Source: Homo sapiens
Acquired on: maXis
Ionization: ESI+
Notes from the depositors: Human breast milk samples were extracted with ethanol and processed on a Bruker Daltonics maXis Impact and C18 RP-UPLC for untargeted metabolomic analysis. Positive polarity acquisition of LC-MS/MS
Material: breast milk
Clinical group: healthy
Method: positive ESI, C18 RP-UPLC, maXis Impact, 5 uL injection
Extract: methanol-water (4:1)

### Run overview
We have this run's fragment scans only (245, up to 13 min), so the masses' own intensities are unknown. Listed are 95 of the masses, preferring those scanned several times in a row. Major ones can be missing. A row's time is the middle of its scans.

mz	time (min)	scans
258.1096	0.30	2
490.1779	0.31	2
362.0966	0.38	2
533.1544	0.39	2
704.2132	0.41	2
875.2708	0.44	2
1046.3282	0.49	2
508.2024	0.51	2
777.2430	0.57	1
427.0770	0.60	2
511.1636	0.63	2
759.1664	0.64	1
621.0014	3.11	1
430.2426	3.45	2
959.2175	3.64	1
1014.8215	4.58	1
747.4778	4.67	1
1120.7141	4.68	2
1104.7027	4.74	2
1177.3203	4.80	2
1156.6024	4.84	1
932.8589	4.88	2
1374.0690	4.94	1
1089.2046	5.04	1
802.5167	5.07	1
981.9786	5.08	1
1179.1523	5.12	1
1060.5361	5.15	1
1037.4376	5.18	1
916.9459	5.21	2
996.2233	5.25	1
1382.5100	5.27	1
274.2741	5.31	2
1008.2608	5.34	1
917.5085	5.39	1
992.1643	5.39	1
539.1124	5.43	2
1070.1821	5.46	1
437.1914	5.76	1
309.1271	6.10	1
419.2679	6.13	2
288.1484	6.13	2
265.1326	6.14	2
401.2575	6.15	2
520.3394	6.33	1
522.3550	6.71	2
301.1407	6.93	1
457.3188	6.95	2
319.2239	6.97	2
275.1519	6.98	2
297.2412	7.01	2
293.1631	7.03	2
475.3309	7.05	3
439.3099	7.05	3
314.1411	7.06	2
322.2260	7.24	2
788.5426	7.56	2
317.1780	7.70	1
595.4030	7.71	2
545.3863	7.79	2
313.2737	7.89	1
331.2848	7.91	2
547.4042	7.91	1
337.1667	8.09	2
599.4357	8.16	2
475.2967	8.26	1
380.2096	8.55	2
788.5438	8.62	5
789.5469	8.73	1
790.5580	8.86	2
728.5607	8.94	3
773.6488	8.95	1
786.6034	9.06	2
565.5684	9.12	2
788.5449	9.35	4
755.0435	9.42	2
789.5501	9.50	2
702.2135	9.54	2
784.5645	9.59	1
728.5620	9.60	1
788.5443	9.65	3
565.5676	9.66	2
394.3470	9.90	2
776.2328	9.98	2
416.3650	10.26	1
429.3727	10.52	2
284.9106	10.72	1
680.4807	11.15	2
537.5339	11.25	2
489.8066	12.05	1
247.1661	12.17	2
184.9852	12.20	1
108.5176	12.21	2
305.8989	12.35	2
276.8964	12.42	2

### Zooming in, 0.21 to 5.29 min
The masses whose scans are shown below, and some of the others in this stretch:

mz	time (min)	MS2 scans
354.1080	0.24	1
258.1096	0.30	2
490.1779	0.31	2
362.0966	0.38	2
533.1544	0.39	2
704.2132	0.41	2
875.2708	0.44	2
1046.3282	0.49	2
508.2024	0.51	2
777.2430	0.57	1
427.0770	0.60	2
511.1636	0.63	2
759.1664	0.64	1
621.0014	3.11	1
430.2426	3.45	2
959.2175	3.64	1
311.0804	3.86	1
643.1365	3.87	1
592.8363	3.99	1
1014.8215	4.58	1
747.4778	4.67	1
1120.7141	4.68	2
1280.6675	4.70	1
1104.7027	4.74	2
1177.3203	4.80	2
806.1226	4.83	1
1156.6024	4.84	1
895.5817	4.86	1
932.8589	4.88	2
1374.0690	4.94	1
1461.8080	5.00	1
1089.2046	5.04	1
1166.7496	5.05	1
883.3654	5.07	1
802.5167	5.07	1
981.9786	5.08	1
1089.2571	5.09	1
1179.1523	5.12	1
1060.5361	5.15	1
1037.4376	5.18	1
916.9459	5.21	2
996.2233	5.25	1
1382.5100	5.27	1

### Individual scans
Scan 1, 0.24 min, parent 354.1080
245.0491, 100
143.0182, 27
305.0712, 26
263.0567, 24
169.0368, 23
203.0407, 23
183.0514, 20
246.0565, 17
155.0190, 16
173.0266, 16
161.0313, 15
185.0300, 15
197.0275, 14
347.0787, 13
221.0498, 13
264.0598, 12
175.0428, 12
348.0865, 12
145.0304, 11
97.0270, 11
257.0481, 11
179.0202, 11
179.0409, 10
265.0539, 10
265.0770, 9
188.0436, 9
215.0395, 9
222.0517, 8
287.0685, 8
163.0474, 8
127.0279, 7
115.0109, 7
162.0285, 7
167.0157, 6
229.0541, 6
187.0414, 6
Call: Ranked ion formulas (unconfirmed): C16H18F2N3O2S+ 0.86. If right, neutral C16H17F2N3O2S, [M+H]+. If C16H18F2N3O2S+: fragments: 265.0770 C13H11F2N2O2+, 203.0407 C11H5F2N2+, 179.0409 C9H5F2N2+, 167.0157 C8H7O2S+, 115.0109 C4HF2N2+.

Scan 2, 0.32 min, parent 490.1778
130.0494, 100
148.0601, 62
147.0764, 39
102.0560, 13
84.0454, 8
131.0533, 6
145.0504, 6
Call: Likely magnesium adduct ion: MgC17H30N4O11+. Confidence 0.56.

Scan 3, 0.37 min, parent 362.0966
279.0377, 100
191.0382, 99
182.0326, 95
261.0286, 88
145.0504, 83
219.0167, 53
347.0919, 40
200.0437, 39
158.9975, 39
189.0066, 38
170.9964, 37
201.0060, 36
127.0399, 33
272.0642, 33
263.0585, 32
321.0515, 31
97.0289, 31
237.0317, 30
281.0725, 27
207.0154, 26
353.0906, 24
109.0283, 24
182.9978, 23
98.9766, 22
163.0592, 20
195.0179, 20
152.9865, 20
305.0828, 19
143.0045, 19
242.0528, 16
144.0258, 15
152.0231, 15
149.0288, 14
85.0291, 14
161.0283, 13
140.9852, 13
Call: Losses from the precursor: C6H10O5 to 200.0437, C6H12O6 to 182.0326. Fragments with one fitting formula: 97.0289 C5H5O2+, 85.0291 C4H5O2+.

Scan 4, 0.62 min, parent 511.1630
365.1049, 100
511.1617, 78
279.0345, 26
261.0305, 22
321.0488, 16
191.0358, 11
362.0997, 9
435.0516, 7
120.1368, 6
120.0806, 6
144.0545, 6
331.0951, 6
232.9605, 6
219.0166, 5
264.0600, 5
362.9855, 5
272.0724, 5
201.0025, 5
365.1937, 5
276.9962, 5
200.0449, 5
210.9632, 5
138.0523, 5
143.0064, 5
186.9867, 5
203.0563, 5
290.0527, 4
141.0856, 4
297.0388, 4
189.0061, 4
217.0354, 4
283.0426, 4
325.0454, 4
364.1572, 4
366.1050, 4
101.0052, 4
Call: Likely formula C18H32O15 ([M+Na]+, ion C18H32NaO15+). Confidence 0.82. Class: Organooxygen compounds.
Peaks: 511.1617 = precursor; 365.1049 = C12H22NaO11+; 279.0345 = C9H11O10+; 201.0025 = C7H5O7+

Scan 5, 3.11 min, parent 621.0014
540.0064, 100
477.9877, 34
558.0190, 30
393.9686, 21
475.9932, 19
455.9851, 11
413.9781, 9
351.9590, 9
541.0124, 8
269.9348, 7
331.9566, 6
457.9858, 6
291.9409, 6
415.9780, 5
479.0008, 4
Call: Likely inorganic or metal-containing ion. Confidence 0.80.

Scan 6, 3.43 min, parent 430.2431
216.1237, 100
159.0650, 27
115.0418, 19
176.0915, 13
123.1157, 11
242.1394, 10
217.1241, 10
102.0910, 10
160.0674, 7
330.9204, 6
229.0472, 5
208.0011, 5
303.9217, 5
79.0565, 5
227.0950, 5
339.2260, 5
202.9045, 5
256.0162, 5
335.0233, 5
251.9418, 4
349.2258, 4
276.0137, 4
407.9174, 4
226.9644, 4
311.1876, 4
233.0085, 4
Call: Likely COC(=O)CCC(=O)OCCN1C(C)(C)CC(OC(=O)CCC(=O)OC)CC1(C)C (C21H35NO8, [M+H]+). Confidence 0.75.
Peaks: 242.1394 = C12H20NO4+; 216.1237 = C10H18NO4+; 176.0915 = C7H14NO4+; 159.0650 = C7H11O4+ (piece *CCOC(=O)CCC(=O)OC); 123.1157 = C9H15+; 115.0418 = C8H5N+•; 102.0910 = C5H12NO+
Ranked candidates for C21H35NO8 [M+H]+: COC(=O)CCC(=O)OCCN1C(C)(C)CC(OC(=O)CCC(=O)OC)CC1(C)C 75%; not listed 25%

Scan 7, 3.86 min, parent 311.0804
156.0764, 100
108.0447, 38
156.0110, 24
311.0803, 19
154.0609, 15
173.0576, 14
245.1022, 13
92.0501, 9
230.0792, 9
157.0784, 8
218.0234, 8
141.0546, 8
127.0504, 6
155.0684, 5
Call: Likely Sulfadimethoxine, COc1cc(NS(=O)(=O)c2ccc(N)cc2)nc(OC)n1 (C12H14N4O4S, [M+H]+). Confidence 0.78. Class: Benzene and substituted derivatives.
Peaks: 311.0803 = precursor; 245.1022 = C12H13N4O2+ loss of H2O2S; 218.0234 = C6H8N3O4S+ (piece *S(=O)(=O)Nc1cc(OC)nc(OC)n1); 173.0576 = C9H7N3O+•; 156.0764 = C6H10N3O2+ (piece *Nc1cc(OC)nc(OC)n1); 156.0110 = C6H6NO2S+ (piece *S(=O)(=O)c1ccc(N)cc1); 154.0609 = C6H8N3O2+ (piece *Nc1cc(OC)nc(OC)n1); 141.0546 = C7H9O3+; 127.0504 = C5H7N2O2+; 108.0447 = C6H6NO+; 92.0501 = C6H6N+ (piece *c1ccc(N)cc1)
Ranked candidates for C12H14N4O4S [M+H]+: Sulfadimethoxine, COc1cc(NS(=O)(=O)c2ccc(N)cc2)nc(OC)n1 78%; sulphamoprine, COc1cc(OC)nc(NS(=O)(=O)c2ccc(N)cc2)n1 9%; Sulfadoxine, COc1ncnc(NS(=O)(=O)c2ccc(N)cc2)c1OC 5%; not listed 8%

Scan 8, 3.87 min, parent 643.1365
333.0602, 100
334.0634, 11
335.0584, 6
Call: Elutes with scan 7, and the two masses fit one molecule, C12H14N4O4S, as [M+H]+ there and [2M+Na]+ here. The ion is then C24H28N8NaO8S2+.

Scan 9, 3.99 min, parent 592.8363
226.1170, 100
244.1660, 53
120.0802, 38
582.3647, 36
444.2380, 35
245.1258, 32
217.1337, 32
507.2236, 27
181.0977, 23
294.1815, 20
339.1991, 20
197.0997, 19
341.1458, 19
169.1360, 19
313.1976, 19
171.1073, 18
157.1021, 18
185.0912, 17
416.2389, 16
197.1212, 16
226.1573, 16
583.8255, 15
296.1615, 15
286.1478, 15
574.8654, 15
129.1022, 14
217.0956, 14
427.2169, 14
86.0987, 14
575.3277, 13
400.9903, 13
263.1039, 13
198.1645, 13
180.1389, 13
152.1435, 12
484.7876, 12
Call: Fragments with one fitting formula: 152.1435 C10H18N+, 129.1022 C6H13N2O+, 120.0802 C8H10N+. Commonly read as 120.0802 (phenylalanine immonium), though other structures fit.

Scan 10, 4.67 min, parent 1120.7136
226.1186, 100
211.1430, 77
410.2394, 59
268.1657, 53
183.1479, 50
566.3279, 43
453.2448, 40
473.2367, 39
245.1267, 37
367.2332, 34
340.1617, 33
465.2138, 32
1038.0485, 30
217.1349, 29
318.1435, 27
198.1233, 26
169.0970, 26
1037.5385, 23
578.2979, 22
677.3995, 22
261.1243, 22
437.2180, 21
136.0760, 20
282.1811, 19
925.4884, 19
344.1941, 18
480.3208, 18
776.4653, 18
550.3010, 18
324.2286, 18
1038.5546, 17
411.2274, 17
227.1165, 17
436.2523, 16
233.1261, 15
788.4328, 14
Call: Fragments with one fitting formula: 169.0970 C8H13N2O2+, 136.0760 C8H10NO+. Commonly read as 136.0760 (tyrosine immonium), though other structures fit.

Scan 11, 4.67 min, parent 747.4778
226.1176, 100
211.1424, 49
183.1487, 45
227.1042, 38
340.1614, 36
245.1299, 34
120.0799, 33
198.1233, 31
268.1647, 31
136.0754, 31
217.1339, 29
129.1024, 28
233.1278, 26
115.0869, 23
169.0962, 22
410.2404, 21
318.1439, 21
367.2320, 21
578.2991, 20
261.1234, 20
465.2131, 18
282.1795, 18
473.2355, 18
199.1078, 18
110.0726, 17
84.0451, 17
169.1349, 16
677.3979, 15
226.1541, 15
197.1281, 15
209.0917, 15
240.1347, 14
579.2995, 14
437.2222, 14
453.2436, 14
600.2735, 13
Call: Fragments with one fitting formula: 129.1024 C6H13N2O+, 120.0799 C8H10N+, 115.0869 C5H11N2O+, 84.0451 C4H6NO+. Commonly read as 120.0799 (phenylalanine immonium), 84.0451 (glutamate or glutamine fragment), though other structures fit.

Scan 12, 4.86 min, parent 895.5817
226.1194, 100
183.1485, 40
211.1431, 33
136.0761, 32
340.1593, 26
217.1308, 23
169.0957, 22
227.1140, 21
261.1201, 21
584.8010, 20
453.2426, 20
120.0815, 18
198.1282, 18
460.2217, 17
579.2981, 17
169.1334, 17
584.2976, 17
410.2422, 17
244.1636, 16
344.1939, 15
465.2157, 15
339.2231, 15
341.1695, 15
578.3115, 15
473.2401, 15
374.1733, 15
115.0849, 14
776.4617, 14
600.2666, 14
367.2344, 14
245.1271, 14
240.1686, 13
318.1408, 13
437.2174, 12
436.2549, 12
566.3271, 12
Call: Fragments with one fitting formula: 136.0761 C8H10NO+, 120.0815 C8H10N+. Commonly read as 136.0761 (tyrosine immonium), 120.0815 (phenylalanine immonium), though other structures fit.

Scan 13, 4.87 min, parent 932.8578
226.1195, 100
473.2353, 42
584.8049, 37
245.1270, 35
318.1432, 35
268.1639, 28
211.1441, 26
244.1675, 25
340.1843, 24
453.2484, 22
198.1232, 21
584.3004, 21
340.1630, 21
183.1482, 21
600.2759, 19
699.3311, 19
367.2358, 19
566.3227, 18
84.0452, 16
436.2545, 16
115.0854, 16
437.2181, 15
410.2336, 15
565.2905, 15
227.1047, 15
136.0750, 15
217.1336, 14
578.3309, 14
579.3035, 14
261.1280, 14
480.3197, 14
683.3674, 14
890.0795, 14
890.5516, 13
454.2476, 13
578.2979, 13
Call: Ion formula probably C59H114NO6+. A better scan would help confirm this.

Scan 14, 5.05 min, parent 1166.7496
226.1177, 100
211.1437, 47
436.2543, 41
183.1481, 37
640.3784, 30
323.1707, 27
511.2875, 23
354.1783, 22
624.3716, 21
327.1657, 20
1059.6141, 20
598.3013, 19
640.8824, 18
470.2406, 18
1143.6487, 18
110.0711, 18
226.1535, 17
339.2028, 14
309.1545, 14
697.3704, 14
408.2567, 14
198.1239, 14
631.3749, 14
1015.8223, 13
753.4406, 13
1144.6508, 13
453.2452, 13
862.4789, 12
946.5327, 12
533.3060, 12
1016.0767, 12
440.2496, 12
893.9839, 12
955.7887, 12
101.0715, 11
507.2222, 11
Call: Fragments with one fitting formula: 110.0711 C5H8N3+, 101.0715 C4H9N2O+. Commonly read as 110.0711 (histidine immonium), though other structures fit.

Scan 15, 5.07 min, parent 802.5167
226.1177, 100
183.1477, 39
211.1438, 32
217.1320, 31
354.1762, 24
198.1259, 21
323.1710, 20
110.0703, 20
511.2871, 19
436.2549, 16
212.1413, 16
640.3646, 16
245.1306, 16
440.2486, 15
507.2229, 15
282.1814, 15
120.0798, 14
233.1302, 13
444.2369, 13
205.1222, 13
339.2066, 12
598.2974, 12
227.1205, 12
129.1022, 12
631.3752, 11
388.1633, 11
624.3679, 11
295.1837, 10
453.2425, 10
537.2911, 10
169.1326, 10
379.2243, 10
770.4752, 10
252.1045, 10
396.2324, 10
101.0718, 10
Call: Fragments with one fitting formula: 129.1022 C6H13N2O+, 120.0798 C8H10N+.

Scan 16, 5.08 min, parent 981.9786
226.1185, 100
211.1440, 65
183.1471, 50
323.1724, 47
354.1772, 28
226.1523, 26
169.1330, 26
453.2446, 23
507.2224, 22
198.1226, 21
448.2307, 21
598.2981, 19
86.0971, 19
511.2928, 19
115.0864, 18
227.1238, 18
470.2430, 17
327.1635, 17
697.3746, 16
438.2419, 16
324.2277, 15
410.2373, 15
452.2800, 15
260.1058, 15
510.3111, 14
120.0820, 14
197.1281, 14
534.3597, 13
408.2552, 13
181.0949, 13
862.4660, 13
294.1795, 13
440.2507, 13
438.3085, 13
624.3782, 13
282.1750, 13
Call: Fragments with one fitting formula: 115.0864 C5H11N2O+, 86.0971 C5H12N+. Commonly read as 86.0971 (leucine or isoleucine immonium), though other structures fit.

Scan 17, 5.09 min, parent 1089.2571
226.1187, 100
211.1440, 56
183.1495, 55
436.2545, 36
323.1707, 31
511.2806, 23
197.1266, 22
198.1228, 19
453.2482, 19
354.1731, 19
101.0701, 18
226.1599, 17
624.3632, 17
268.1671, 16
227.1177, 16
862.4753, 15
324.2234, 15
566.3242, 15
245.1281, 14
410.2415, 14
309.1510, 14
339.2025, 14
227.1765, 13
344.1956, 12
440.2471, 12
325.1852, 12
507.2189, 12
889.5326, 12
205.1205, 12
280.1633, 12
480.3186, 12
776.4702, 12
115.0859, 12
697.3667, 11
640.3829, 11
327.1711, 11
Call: Fragments with one fitting formula: 115.0859 C5H11N2O+, 101.0701 C4H9N2O+.

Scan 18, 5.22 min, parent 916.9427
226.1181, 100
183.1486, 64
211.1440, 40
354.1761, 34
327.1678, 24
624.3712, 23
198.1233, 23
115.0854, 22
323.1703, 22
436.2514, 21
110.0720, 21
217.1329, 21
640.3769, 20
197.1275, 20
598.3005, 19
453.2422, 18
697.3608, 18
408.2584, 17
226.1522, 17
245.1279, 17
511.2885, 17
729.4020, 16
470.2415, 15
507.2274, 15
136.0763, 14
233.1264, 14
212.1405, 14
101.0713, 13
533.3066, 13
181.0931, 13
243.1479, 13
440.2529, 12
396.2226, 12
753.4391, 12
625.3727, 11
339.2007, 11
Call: Fragments with one fitting formula: 136.0763 C8H10NO+, 101.0713 C4H9N2O+.

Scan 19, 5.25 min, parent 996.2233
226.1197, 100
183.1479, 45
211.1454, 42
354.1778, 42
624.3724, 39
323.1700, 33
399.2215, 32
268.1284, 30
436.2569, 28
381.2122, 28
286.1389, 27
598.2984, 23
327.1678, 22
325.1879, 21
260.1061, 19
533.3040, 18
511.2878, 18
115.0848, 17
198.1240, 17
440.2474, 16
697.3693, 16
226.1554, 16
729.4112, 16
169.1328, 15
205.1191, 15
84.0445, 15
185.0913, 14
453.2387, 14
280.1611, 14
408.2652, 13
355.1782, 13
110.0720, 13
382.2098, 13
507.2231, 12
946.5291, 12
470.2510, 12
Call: Fragments with one fitting formula: 84.0445 C4H6NO+.

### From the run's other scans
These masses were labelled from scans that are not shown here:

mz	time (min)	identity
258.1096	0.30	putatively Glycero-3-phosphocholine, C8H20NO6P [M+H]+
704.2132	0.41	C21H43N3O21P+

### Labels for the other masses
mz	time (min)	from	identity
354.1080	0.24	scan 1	no label
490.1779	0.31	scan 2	probably a magnesium adduct ion
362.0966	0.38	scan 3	no label
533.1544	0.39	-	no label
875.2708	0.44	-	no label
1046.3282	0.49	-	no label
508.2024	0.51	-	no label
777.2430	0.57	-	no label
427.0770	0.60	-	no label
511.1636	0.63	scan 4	probably C18H32O15 [M+Na]+
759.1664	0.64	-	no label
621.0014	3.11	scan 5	probably an inorganic or metal-containing ion
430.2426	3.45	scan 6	likely COC(=O)CCC(=O)OCCN1C(C)(C)CC(OC(=O)CCC(=O)OC)CC1(C)C, C21H35NO8 [M+H]+, usually a lab contaminant
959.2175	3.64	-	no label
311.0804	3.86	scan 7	likely Sulfadimethoxine, C12H14N4O4S [M+H]+, often an added standard
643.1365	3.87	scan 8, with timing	probably [2M+Na]+ of the molecule that gives 311.0804 (likely Sulfadimethoxine), often an added standard
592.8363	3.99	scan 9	no label
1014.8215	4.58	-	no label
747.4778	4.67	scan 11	no label
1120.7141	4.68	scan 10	no label
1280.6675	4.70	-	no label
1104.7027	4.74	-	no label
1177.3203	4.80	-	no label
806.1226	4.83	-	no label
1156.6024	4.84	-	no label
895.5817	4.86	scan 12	no label
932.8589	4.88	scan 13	tentatively C59H114NO6+
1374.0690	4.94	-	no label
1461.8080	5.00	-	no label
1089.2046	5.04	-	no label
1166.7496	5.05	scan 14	no label
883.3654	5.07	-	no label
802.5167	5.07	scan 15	no label
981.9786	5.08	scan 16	no label
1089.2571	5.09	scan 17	no label
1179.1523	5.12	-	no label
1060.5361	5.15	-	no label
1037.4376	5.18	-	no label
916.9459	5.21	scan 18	no label
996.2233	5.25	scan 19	no label
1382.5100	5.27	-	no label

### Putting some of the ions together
- At 3.86 min, 2 masses probably come from one molecule, likely Sulfadimethoxine (C12H14N4O4S), often an added standard: 311.0804 [M+H]+ and 643.1365 [2M+Na]+.